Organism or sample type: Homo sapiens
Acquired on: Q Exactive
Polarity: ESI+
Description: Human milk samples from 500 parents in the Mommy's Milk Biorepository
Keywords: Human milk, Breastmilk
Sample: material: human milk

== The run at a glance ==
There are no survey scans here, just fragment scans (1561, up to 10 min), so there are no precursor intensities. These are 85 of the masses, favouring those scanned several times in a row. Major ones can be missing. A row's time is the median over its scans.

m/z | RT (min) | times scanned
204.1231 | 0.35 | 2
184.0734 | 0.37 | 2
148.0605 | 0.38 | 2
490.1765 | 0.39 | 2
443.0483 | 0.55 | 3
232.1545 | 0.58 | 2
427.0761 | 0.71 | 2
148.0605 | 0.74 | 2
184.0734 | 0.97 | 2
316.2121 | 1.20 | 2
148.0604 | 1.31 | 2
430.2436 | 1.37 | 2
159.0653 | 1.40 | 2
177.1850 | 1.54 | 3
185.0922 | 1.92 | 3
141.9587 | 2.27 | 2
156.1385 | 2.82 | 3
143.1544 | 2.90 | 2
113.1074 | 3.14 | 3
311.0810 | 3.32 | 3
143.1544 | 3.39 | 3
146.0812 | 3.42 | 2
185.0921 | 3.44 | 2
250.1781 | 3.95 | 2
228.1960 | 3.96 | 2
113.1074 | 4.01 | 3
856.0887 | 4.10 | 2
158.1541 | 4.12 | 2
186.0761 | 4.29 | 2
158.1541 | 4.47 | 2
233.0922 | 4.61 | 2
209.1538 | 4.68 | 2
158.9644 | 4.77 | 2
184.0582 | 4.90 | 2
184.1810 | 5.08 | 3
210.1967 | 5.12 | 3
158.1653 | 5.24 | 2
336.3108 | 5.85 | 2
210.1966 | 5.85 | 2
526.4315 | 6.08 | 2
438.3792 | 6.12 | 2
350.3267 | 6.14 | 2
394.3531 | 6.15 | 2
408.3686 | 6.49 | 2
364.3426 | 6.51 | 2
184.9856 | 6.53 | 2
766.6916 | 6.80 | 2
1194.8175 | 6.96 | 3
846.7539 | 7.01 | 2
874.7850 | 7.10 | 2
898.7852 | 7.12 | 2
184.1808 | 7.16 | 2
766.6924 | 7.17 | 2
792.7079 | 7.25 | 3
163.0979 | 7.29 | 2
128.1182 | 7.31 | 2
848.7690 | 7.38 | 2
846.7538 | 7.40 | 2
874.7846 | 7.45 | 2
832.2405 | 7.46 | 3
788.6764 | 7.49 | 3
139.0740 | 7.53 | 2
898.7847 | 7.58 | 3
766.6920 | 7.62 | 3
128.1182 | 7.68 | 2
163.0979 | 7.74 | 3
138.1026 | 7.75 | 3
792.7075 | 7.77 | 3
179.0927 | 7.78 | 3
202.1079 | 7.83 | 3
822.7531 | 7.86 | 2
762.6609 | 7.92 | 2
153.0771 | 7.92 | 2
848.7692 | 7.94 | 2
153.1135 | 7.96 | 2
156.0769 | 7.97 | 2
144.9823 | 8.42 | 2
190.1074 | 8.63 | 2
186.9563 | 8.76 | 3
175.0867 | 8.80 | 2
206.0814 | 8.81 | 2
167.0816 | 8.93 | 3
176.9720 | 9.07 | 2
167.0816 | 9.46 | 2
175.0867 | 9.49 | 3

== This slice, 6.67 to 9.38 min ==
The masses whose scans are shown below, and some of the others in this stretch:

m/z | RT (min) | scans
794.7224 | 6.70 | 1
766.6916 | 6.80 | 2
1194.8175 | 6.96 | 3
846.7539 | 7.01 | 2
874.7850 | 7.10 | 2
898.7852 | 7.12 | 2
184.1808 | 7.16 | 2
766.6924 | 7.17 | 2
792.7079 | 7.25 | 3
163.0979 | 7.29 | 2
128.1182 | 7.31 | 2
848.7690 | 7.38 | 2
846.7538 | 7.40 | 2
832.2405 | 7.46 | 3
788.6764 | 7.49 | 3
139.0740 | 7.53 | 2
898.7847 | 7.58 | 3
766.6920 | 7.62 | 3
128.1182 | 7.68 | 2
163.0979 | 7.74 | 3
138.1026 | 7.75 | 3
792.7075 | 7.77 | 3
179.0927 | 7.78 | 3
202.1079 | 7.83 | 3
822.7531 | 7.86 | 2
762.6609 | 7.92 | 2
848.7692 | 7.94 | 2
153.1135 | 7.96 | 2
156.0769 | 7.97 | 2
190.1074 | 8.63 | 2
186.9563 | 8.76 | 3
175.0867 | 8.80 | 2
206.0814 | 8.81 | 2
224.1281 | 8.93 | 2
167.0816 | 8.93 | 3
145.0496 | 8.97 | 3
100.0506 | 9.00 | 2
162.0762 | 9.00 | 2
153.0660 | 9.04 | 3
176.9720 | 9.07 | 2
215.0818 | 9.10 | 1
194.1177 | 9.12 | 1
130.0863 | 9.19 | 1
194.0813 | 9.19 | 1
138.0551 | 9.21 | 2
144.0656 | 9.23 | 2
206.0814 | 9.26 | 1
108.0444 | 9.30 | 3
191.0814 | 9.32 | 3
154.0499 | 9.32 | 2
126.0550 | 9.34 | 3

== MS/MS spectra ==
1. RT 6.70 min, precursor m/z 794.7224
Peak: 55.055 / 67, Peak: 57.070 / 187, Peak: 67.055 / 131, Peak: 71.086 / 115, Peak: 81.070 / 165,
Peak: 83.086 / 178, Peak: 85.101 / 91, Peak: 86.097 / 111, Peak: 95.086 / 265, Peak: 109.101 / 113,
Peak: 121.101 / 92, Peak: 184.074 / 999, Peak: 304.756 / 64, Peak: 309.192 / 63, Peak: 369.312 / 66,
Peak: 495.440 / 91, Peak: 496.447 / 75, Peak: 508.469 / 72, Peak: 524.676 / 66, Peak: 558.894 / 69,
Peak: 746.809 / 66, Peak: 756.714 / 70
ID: By mass alone: 121.101 C9H13+, 109.101 C8H13+, 95.086 C7H11+, 86.097 C5H12N+, 85.101 C6H13+, 83.086 C6H11+, 81.070 C6H9+, 71.086 C5H11+, 67.055 C5H7+.

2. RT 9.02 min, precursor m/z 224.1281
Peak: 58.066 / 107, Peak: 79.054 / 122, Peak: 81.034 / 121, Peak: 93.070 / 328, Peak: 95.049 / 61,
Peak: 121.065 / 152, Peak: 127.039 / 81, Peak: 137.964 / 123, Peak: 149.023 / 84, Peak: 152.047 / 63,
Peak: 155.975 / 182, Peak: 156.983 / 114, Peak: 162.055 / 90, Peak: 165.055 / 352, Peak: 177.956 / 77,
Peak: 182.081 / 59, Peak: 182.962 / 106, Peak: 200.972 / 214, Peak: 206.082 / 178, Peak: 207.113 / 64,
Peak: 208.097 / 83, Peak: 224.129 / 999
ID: Composition C12H18NO3+; not identified further.
Annotated peaks:
m/z 58.066 C3H8N+
m/z 79.054 C6H7+
m/z 81.034 C5H5O+
m/z 93.070 C7H9+
m/z 95.049 C6H7O+
m/z 121.065 C8H9O+
m/z 127.039 C6H7O3+ loss of C6H11N
m/z 152.047 C8H8O3+•
m/z 162.055 C9H8NO2+
m/z 165.055 C9H9O3+ loss of C3H9N
m/z 182.081 C9H12NO3+ loss of C3H6
m/z 208.097 C11H14NO3+ loss of CH4
m/z 224.129 C12H18NO3+ precursor

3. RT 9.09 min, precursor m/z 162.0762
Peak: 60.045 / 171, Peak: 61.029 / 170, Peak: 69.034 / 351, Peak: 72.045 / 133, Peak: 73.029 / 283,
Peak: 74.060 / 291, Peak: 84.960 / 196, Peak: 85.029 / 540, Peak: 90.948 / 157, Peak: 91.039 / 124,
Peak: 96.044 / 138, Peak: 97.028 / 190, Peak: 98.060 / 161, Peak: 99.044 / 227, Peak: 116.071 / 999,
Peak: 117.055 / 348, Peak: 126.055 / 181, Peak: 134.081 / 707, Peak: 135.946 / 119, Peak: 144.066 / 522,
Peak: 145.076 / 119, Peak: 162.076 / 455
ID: Composition C6H12NO4+; not identified further.
Annotated peaks:
m/z 60.045 C2H6NO+
m/z 61.029 C2H5O2+
m/z 69.034 C4H5O+ loss of C2H7NO3
m/z 72.045 C3H6NO+ loss of C3H6O3
m/z 73.029 C3H5O2+ loss of C3H7NO2
m/z 74.060 C3H8NO+ loss of C3H4O3
m/z 85.029 C4H5O2+ loss of C2H7NO2
m/z 91.039 C3H7O3+ loss of C3H5NO
m/z 96.044 C5H6NO+
m/z 97.028 C5H5O2+
m/z 98.060 C5H8NO+ loss of CH2O2 + H2O
m/z 99.044 C5H7O2+ loss of CH5NO2
m/z 116.071 C5H10NO2+ loss of CH2O2
m/z 117.055 C5H9O3+ loss of CH3NO
m/z 126.055 C6H8NO2+ loss of 2 H2O
m/z 134.081 C5H12NO3+ loss of CO
m/z 144.066 C6H10NO3+ loss of H2O
m/z 162.076 C6H12NO4+ precursor

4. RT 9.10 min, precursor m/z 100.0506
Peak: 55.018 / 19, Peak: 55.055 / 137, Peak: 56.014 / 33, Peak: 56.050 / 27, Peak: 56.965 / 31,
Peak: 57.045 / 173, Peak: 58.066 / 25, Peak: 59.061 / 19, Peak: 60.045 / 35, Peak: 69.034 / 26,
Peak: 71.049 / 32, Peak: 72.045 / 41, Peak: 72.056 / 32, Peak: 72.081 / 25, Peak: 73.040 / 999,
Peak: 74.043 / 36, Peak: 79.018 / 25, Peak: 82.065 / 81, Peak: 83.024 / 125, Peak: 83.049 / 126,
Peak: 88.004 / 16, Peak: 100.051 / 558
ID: C3H6N3O+; most likely C3H5N3O as [M+H]+. No structure assigned.
Possible structures for C3H5N3O [M+H]+ (probability):
cyanomethylurea, N#CCNC(N)=O 0.13
5-amino-1H-imidazol-4-ol, Nc1[nH]cnc1O 0.07
N=C1OC(=N)C1N (in silico) 0.06
4-amino-1,3-dihydroimidazol-2-one, Nc1c[nH]c(=O)[nH]1 0.05
2,5-dihydro-1H-1,3,5-triazin-6-one, O=C1NC=NCN1 0.05
none of these 0.64
Annotated peaks:
m/z 57.045 C2H5N2+ loss of HNCO
m/z 73.040 C2H5N2O+ loss of HCN
m/z 83.024 C3H3N2O+ loss of NH3
m/z 100.051 C3H6N3O+ precursor

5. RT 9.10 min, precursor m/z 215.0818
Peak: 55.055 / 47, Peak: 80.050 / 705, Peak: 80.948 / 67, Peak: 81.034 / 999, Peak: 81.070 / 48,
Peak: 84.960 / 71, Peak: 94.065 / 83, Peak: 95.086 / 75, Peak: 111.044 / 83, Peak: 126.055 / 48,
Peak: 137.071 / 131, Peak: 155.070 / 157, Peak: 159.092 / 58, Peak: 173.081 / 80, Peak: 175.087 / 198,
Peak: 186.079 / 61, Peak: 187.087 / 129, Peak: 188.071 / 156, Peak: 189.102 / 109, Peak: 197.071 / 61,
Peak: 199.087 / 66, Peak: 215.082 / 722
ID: Composition C12H11N2O2+; not identified further.
Annotated peaks:
m/z 55.055 C4H7+
m/z 80.050 C5H6N+
m/z 81.034 C5H5O+
m/z 94.065 C6H8N+
m/z 111.044 C6H7O2+
m/z 126.055 C6H8NO2+ loss of C6H3N
m/z 159.092 C10H11N2+ loss of C2O2
m/z 187.087 C11H11N2O+ loss of CO
m/z 188.071 C11H10NO2+ loss of HCN
m/z 197.071 C12H9N2O+ loss of H2O
m/z 215.082 C12H11N2O2+ precursor

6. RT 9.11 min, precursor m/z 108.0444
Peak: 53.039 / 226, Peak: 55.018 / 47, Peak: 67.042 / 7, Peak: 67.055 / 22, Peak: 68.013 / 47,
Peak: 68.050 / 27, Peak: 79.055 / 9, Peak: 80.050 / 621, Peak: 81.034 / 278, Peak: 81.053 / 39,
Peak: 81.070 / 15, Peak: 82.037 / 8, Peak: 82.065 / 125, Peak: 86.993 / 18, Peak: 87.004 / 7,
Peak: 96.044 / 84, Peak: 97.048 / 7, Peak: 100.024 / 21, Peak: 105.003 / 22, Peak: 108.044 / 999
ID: Composition C6H6NO+; not identified further.
Possible structures (probability):
3-amino-4-hydroxycyclohexa-2,5-dien-1-one, NC1=CC(=O)C=CC1O as [M+H-H2O]+ 0.06
Pyridine-3-carbaldehyde, O=Cc1cccnc1 as [M+H]+ 0.05
none of these 0.89
Annotated peaks:
m/z 53.039 C4H5+ loss of C2HNO
m/z 55.018 C3H3O+ loss of C3H3N
m/z 68.013 C3H2NO+ loss of C3H4
m/z 80.050 C5H6N+ loss of CO
m/z 81.034 C5H5O+ loss of HCN
m/z 108.044 C6H6NO+ precursor

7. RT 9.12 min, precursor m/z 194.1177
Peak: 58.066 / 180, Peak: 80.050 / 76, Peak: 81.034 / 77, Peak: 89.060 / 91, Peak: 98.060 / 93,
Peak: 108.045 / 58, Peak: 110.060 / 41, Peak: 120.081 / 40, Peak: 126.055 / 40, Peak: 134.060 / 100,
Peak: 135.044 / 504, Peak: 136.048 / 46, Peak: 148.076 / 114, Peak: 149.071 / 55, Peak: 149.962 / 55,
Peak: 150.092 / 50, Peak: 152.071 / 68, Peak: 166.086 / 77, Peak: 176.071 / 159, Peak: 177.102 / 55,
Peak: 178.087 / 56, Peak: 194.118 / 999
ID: Composition C11H16NO2+; not identified further.
Possible structures (probability):
(3-carboxyphenyl)methyl-trimethylazanium, C[N+](C)(C)Cc1cccc(C(=O)O)c1 as [M]+ 0.16
(4-carboxyphenyl)methyl-trimethylazanium, C[N+](C)(C)Cc1ccc(C(=O)O)cc1 as [M]+ 0.15
1,3-Benzodioxolylbutanamine, CCC(N)Cc1ccc2c(c1)OCO2 as [M+H]+ 0.08
C[N+](C)(C)Cc1ccc2c(c1)OCO2 as [M]+ (in silico) 0.03
none of these 0.58
Annotated peaks:
m/z 58.066 C3H8N+
m/z 80.050 C5H6N+
m/z 81.034 C5H5O+
m/z 98.060 C5H8NO+ loss of C6H8O
m/z 108.045 C6H6NO+ loss of C5H10O
m/z 110.060 C6H8NO+ loss of C5H8O
m/z 120.081 C8H10N+ loss of C3H6O2
m/z 126.055 C6H8NO2+ loss of C5H8
m/z 134.060 C8H8NO+ loss of C3H8O
m/z 135.044 C8H7O2+ loss of C3H9N
m/z 148.076 C9H10NO+ loss of C2H6O
m/z 150.092 C9H12NO+ loss of C2H4O
m/z 152.071 C8H10NO2+ loss of C3H6
m/z 166.086 C9H12NO2+ loss of C2H4
m/z 178.087 C10H12NO2+ loss of CH4
m/z 194.118 C11H16NO2+ precursor

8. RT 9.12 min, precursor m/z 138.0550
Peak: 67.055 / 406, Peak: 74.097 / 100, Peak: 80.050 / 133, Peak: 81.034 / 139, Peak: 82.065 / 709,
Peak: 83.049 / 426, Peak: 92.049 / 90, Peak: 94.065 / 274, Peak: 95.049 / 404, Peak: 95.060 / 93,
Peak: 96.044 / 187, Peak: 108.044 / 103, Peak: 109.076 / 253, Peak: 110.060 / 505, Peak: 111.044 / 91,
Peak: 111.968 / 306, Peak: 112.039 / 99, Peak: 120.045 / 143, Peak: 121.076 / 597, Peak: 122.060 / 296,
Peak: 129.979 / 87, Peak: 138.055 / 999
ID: Composition C7H8NO2+; not identified further.
Annotated peaks:
m/z 67.055 C5H7+ loss of C2HNO2
m/z 80.050 C5H6N+ loss of C2H2O2
m/z 81.034 C5H5O+ loss of C2H3NO
m/z 82.065 C5H8N+ loss of C2O2
m/z 83.049 C5H7O+ loss of C2HNO
m/z 92.049 C6H6N+ loss of CH2O2
m/z 94.065 C6H8N+ loss of CO2
m/z 95.049 C6H7O+ loss of HNCO
m/z 96.044 C5H6NO+ loss of C2H2O
m/z 108.044 C6H6NO+ loss of CH2O
m/z 110.060 C6H8NO+ loss of CO
m/z 111.044 C6H7O2+ loss of HCN
m/z 112.039 C5H6NO2+ loss of C2H2
m/z 120.045 C7H6NO+ loss of H2O
m/z 138.055 C7H8NO2+ precursor

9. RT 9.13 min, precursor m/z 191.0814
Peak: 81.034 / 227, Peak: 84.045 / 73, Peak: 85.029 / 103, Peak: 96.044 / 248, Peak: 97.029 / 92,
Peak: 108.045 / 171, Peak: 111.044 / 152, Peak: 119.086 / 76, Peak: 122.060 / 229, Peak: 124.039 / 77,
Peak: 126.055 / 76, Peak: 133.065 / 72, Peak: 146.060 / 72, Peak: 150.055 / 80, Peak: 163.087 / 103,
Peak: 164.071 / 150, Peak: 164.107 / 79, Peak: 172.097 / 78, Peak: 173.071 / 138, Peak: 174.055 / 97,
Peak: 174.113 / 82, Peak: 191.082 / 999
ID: Composition C10H11N2O2+; not identified further.
Annotated peaks:
m/z 81.034 C5H5O+
m/z 84.045 C4H6NO+
m/z 85.029 C4H5O2+
m/z 96.044 C5H6NO+ loss of C5H5NO
m/z 97.029 C5H5O2+ loss of C5H6N2
m/z 108.045 C6H6NO+ loss of C4H5NO
m/z 111.044 C6H7O2+ loss of C4H4N2
m/z 119.086 C9H11+ loss of CN2O2
m/z 122.060 C7H8NO+ loss of C3H3NO
m/z 124.039 C6H6NO2+ loss of C4H5N
m/z 126.055 C6H8NO2+ loss of C4H3N
m/z 133.065 C9H9O+ loss of CH2N2O
m/z 146.060 C9H8NO+ loss of CH3NO
m/z 150.055 C8H8NO2+ loss of C2H3N
m/z 163.087 C9H11N2O+ loss of CO
m/z 164.071 C9H10NO2+ loss of HCN
m/z 173.071 C10H9N2O+ loss of H2O
m/z 174.055 C10H8NO2+ loss of NH3
m/z 191.082 C10H11N2O2+ precursor

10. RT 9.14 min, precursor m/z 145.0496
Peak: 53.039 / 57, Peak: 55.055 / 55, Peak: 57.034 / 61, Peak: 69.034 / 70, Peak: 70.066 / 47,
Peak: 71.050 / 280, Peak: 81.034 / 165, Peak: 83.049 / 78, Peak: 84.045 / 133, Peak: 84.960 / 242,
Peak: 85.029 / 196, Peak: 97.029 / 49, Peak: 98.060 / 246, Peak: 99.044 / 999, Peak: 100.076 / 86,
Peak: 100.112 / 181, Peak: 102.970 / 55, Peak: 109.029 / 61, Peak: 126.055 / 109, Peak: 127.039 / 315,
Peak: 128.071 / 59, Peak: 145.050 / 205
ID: Composition C6H9O4+; not identified further.
Annotated peaks:
m/z 53.039 C4H5+ loss of C2H4O4
m/z 55.055 C4H7+ loss of C2H2O4
m/z 57.034 C3H5O+ loss of C3H4O3
m/z 69.034 C4H5O+ loss of C2H4O3
m/z 71.050 C4H7O+ loss of C2H2O3
m/z 81.034 C5H5O+ loss of CH2O2 + H2O
m/z 83.049 C5H7O+ loss of CH2O3
m/z 85.029 C4H5O2+ loss of C2H4O2
m/z 97.029 C5H5O2+ loss of CH4O2
m/z 99.044 C5H7O2+ loss of CH2O2
m/z 109.029 C6H5O2+ loss of 2 H2O
m/z 127.039 C6H7O3+ loss of H2O
m/z 145.050 C6H9O4+ precursor

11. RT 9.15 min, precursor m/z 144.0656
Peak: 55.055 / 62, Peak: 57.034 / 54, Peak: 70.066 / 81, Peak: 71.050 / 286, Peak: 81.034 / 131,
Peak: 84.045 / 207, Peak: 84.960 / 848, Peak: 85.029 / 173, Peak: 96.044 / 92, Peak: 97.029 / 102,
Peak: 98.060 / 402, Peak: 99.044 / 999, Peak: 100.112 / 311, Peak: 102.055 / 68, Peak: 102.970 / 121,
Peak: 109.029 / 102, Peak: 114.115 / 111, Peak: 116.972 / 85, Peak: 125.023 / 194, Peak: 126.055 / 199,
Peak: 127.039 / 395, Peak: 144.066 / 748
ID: Composition C6H10NO3+; not identified further.
Annotated peaks:
m/z 55.055 C4H7+ loss of C2H3NO3
m/z 57.034 C3H5O+ loss of C3H5NO2
m/z 70.066 C4H8N+ loss of C2H2O3
m/z 71.050 C4H7O+ loss of C2H3NO2
m/z 81.034 C5H5O+ loss of CH5NO2
m/z 84.045 C4H6NO+ loss of C2H4O2
m/z 85.029 C4H5O2+ loss of C2H5NO
m/z 96.044 C5H6NO+ loss of CH4O2
m/z 97.029 C5H5O2+ loss of CH5NO
m/z 98.060 C5H8NO+ loss of CH2O2
m/z 99.044 C5H7O2+ loss of CH3NO
m/z 102.055 C4H8NO2+ loss of C2H2O
m/z 109.029 C6H5O2+ loss of H2O + NH3
m/z 126.055 C6H8NO2+ loss of H2O
m/z 127.039 C6H7O3+ loss of NH3
m/z 144.066 C6H10NO3+ precursor

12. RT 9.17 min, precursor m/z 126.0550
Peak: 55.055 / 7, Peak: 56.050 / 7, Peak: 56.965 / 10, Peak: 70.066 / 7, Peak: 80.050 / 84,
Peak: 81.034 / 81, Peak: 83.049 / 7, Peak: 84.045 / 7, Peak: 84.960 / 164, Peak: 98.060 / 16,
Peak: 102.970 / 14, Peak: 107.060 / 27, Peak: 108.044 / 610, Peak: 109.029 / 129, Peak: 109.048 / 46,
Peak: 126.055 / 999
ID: Composition C6H8NO2+; not identified further. Likely class: Phenols.
Annotated peaks:
m/z 80.050 C5H6N+ loss of CH2O2
m/z 81.034 C5H5O+ loss of CH3NO
m/z 108.044 C6H6NO+ loss of H2O
m/z 109.029 C6H5O2+ loss of NH3
m/z 126.055 C6H8NO2+ precursor

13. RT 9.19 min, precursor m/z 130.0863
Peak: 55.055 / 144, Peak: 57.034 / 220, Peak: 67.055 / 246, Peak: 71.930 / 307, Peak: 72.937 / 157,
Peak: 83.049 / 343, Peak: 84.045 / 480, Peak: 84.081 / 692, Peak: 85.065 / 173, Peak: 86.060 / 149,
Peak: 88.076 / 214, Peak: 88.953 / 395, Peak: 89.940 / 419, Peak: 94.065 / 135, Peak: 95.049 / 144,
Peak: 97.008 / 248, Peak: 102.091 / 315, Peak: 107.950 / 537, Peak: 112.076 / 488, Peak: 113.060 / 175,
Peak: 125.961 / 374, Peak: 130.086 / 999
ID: Composition C6H12NO2+; not identified further.
Annotated peaks:
m/z 55.055 C4H7+ loss of C2H5NO2
m/z 57.034 C3H5O+ loss of C3H7NO
m/z 67.055 C5H7+ loss of CH5NO2
m/z 83.049 C5H7O+ loss of CH5NO
m/z 85.065 C5H9O+ loss of CH3NO
m/z 95.049 C6H7O+ loss of H2O + NH3
m/z 113.060 C6H9O2+ loss of NH3
m/z 130.086 C6H12NO2+ precursor

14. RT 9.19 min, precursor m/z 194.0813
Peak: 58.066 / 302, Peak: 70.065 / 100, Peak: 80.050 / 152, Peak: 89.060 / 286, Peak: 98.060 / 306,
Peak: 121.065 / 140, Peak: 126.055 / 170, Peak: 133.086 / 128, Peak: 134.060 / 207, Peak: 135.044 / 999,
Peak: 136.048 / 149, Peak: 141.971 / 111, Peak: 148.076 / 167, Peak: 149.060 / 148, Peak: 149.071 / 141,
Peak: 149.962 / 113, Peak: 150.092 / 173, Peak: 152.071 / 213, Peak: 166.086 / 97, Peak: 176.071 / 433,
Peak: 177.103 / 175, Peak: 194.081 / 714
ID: Composition C10H12NO3+; not identified further.
Annotated peaks:
m/z 58.066 C3H8N+
m/z 70.065 C4H8N+
m/z 80.050 C5H6N+
m/z 89.060 C4H9O2+
m/z 98.060 C5H8NO+ loss of C5H4O2
m/z 121.065 C8H9O+ loss of C2H3NO2
m/z 126.055 C6H8NO2+ loss of C4H4O
m/z 134.060 C8H8NO+ loss of C2H4O2
m/z 135.044 C8H7O2+ loss of C2H5NO
m/z 148.076 C9H10NO+ loss of CH2O2
m/z 149.060 C9H9O2+ loss of CH3NO
m/z 150.092 C9H12NO+ loss of CO2
m/z 152.071 C8H10NO2+ loss of C2H2O
m/z 166.086 C9H12NO2+ loss of CO
m/z 176.071 C10H10NO2+ loss of H2O
m/z 194.081 C10H12NO3+ precursor

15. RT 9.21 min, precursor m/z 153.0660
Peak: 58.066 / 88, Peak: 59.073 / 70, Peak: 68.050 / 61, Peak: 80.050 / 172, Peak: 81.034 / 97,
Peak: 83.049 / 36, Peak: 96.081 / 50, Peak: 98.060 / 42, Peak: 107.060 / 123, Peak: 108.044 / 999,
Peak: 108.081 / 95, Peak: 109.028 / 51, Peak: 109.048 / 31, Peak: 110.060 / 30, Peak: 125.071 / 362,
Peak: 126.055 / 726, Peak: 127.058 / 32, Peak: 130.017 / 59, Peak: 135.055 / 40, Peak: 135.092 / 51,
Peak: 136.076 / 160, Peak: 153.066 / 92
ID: C7H9N2O2+; most likely C7H8N2O2 as [M+H]+. No structure assigned.
Annotated peaks:
m/z 68.050 C4H6N+ loss of C3H3NO2
m/z 80.050 C5H6N+ loss of C2H3NO2
m/z 81.034 C5H5O+ loss of C2H4N2O
m/z 98.060 C5H8NO+ loss of C2HNO
m/z 107.060 C6H7N2+ loss of CH2O2
m/z 108.044 C6H6NO+ loss of CH3NO
m/z 109.028 C6H5O2+ loss of CH4N2
m/z 125.071 C6H9N2O+ loss of CO
m/z 126.055 C6H8NO2+ loss of HCN
m/z 153.066 C7H9N2O2+ precursor

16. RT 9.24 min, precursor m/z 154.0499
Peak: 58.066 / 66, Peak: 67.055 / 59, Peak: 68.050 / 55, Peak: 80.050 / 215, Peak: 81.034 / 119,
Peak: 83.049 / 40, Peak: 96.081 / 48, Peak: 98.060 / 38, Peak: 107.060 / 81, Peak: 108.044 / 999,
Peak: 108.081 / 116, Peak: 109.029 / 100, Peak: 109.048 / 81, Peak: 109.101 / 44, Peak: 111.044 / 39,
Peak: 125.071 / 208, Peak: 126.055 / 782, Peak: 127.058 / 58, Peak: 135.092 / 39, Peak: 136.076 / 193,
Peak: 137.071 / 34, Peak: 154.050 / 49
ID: C7H8NO3+; most likely C7H7NO3 as [M+H]+. No structure assigned.
Annotated peaks:
m/z 67.055 C5H7+ loss of C2HNO3
m/z 68.050 C4H6N+ loss of C3H2O3
m/z 80.050 C5H6N+ loss of C2H2O3
m/z 81.034 C5H5O+ loss of C2H3NO2
m/z 83.049 C5H7O+ loss of C2HNO2
m/z 108.044 C6H6NO+ loss of CH2O2
m/z 109.029 C6H5O2+ loss of CH3NO
m/z 126.055 C6H8NO2+ loss of CO
m/z 154.050 C7H8NO3+ precursor

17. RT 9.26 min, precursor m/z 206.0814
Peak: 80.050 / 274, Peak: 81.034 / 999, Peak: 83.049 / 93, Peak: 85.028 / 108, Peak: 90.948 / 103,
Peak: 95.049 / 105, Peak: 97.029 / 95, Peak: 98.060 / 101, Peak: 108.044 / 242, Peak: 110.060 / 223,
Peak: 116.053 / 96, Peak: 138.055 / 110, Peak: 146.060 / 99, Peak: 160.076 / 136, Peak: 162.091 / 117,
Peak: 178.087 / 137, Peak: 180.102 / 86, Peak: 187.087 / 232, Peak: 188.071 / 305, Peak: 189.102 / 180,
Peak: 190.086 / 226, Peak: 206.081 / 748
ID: Composition C11H12NO3+; not identified further.
Annotated peaks:
m/z 80.050 C5H6N+
m/z 81.034 C5H5O+
m/z 83.049 C5H7O+
m/z 85.028 C4H5O2+
m/z 95.049 C6H7O+
m/z 97.029 C5H5O2+
m/z 98.060 C5H8NO+
m/z 108.044 C6H6NO+ loss of C5H6O2
m/z 110.060 C6H8NO+ loss of C5H4O2
m/z 138.055 C7H8NO2+ loss of C4H4O
m/z 146.060 C9H8NO+ loss of C2H4O2
m/z 160.076 C10H10NO+ loss of CH2O2
m/z 162.091 C10H12NO+ loss of CO2
m/z 178.087 C10H12NO2+ loss of CO
m/z 188.071 C11H10NO2+ loss of H2O
m/z 206.081 C11H12NO3+ precursor

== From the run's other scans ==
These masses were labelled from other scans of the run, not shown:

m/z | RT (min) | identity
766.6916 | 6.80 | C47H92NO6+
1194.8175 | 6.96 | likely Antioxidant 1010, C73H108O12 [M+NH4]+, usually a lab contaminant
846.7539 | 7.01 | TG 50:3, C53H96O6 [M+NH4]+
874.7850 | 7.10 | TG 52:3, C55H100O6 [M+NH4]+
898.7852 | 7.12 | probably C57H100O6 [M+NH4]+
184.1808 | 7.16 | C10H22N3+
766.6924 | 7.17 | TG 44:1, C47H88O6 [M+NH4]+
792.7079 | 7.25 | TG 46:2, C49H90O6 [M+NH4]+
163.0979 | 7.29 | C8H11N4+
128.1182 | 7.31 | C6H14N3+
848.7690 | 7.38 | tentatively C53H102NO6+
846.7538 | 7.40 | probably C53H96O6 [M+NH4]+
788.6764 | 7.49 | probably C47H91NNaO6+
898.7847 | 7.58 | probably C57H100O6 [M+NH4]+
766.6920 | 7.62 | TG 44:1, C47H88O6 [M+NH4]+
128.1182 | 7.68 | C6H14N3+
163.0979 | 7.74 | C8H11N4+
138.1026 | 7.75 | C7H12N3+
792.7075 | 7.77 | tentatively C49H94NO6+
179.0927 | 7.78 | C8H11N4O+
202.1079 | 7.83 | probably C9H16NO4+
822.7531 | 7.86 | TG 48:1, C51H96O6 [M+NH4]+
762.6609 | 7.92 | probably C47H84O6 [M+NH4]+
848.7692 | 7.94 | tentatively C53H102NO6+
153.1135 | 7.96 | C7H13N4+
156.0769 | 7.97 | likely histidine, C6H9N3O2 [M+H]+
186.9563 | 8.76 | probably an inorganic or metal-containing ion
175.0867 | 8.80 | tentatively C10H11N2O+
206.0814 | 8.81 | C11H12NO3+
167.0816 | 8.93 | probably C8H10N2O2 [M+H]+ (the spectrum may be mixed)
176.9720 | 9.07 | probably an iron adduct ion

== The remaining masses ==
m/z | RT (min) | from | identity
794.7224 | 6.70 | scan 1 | unknown
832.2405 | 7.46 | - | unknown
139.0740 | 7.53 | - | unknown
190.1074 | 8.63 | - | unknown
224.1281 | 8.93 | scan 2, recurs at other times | C12H18NO3+ (perhaps background, or a peak's tail)
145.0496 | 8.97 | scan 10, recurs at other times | C6H9O4+ (perhaps background, or a peak's tail)
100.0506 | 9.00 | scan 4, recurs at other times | probably C3H5N3O [M+H]+ (perhaps background, or a peak's tail)
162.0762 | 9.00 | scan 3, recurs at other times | C6H12NO4+ (perhaps background, or a peak's tail)
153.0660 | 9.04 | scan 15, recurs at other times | probably C7H8N2O2 [M+H]+ (perhaps background, or a peak's tail)
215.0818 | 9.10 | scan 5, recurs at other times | C12H11N2O2+ (perhaps background, or a peak's tail)
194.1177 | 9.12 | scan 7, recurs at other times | C11H16NO2+ (perhaps background, or a peak's tail)
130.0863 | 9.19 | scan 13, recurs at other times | C6H12NO2+ (perhaps background, or a peak's tail)
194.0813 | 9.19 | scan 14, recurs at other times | C10H12NO3+ (perhaps background, or a peak's tail)
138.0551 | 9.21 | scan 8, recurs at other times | C7H8NO2+ (perhaps background, or a peak's tail)
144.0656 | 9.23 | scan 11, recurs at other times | C6H10NO3+ (perhaps background, or a peak's tail)
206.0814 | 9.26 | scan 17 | C11H12NO3+
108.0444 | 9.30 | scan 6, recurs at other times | C6H6NO+ (perhaps background, or a peak's tail)
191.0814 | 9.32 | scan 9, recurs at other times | C10H11N2O2+ (perhaps background, or a peak's tail)
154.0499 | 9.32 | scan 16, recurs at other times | probably C7H7NO3 [M+H]+ (perhaps background, or a peak's tail)
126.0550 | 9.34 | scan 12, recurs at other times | C6H8NO2+ (perhaps background, or a peak's tail)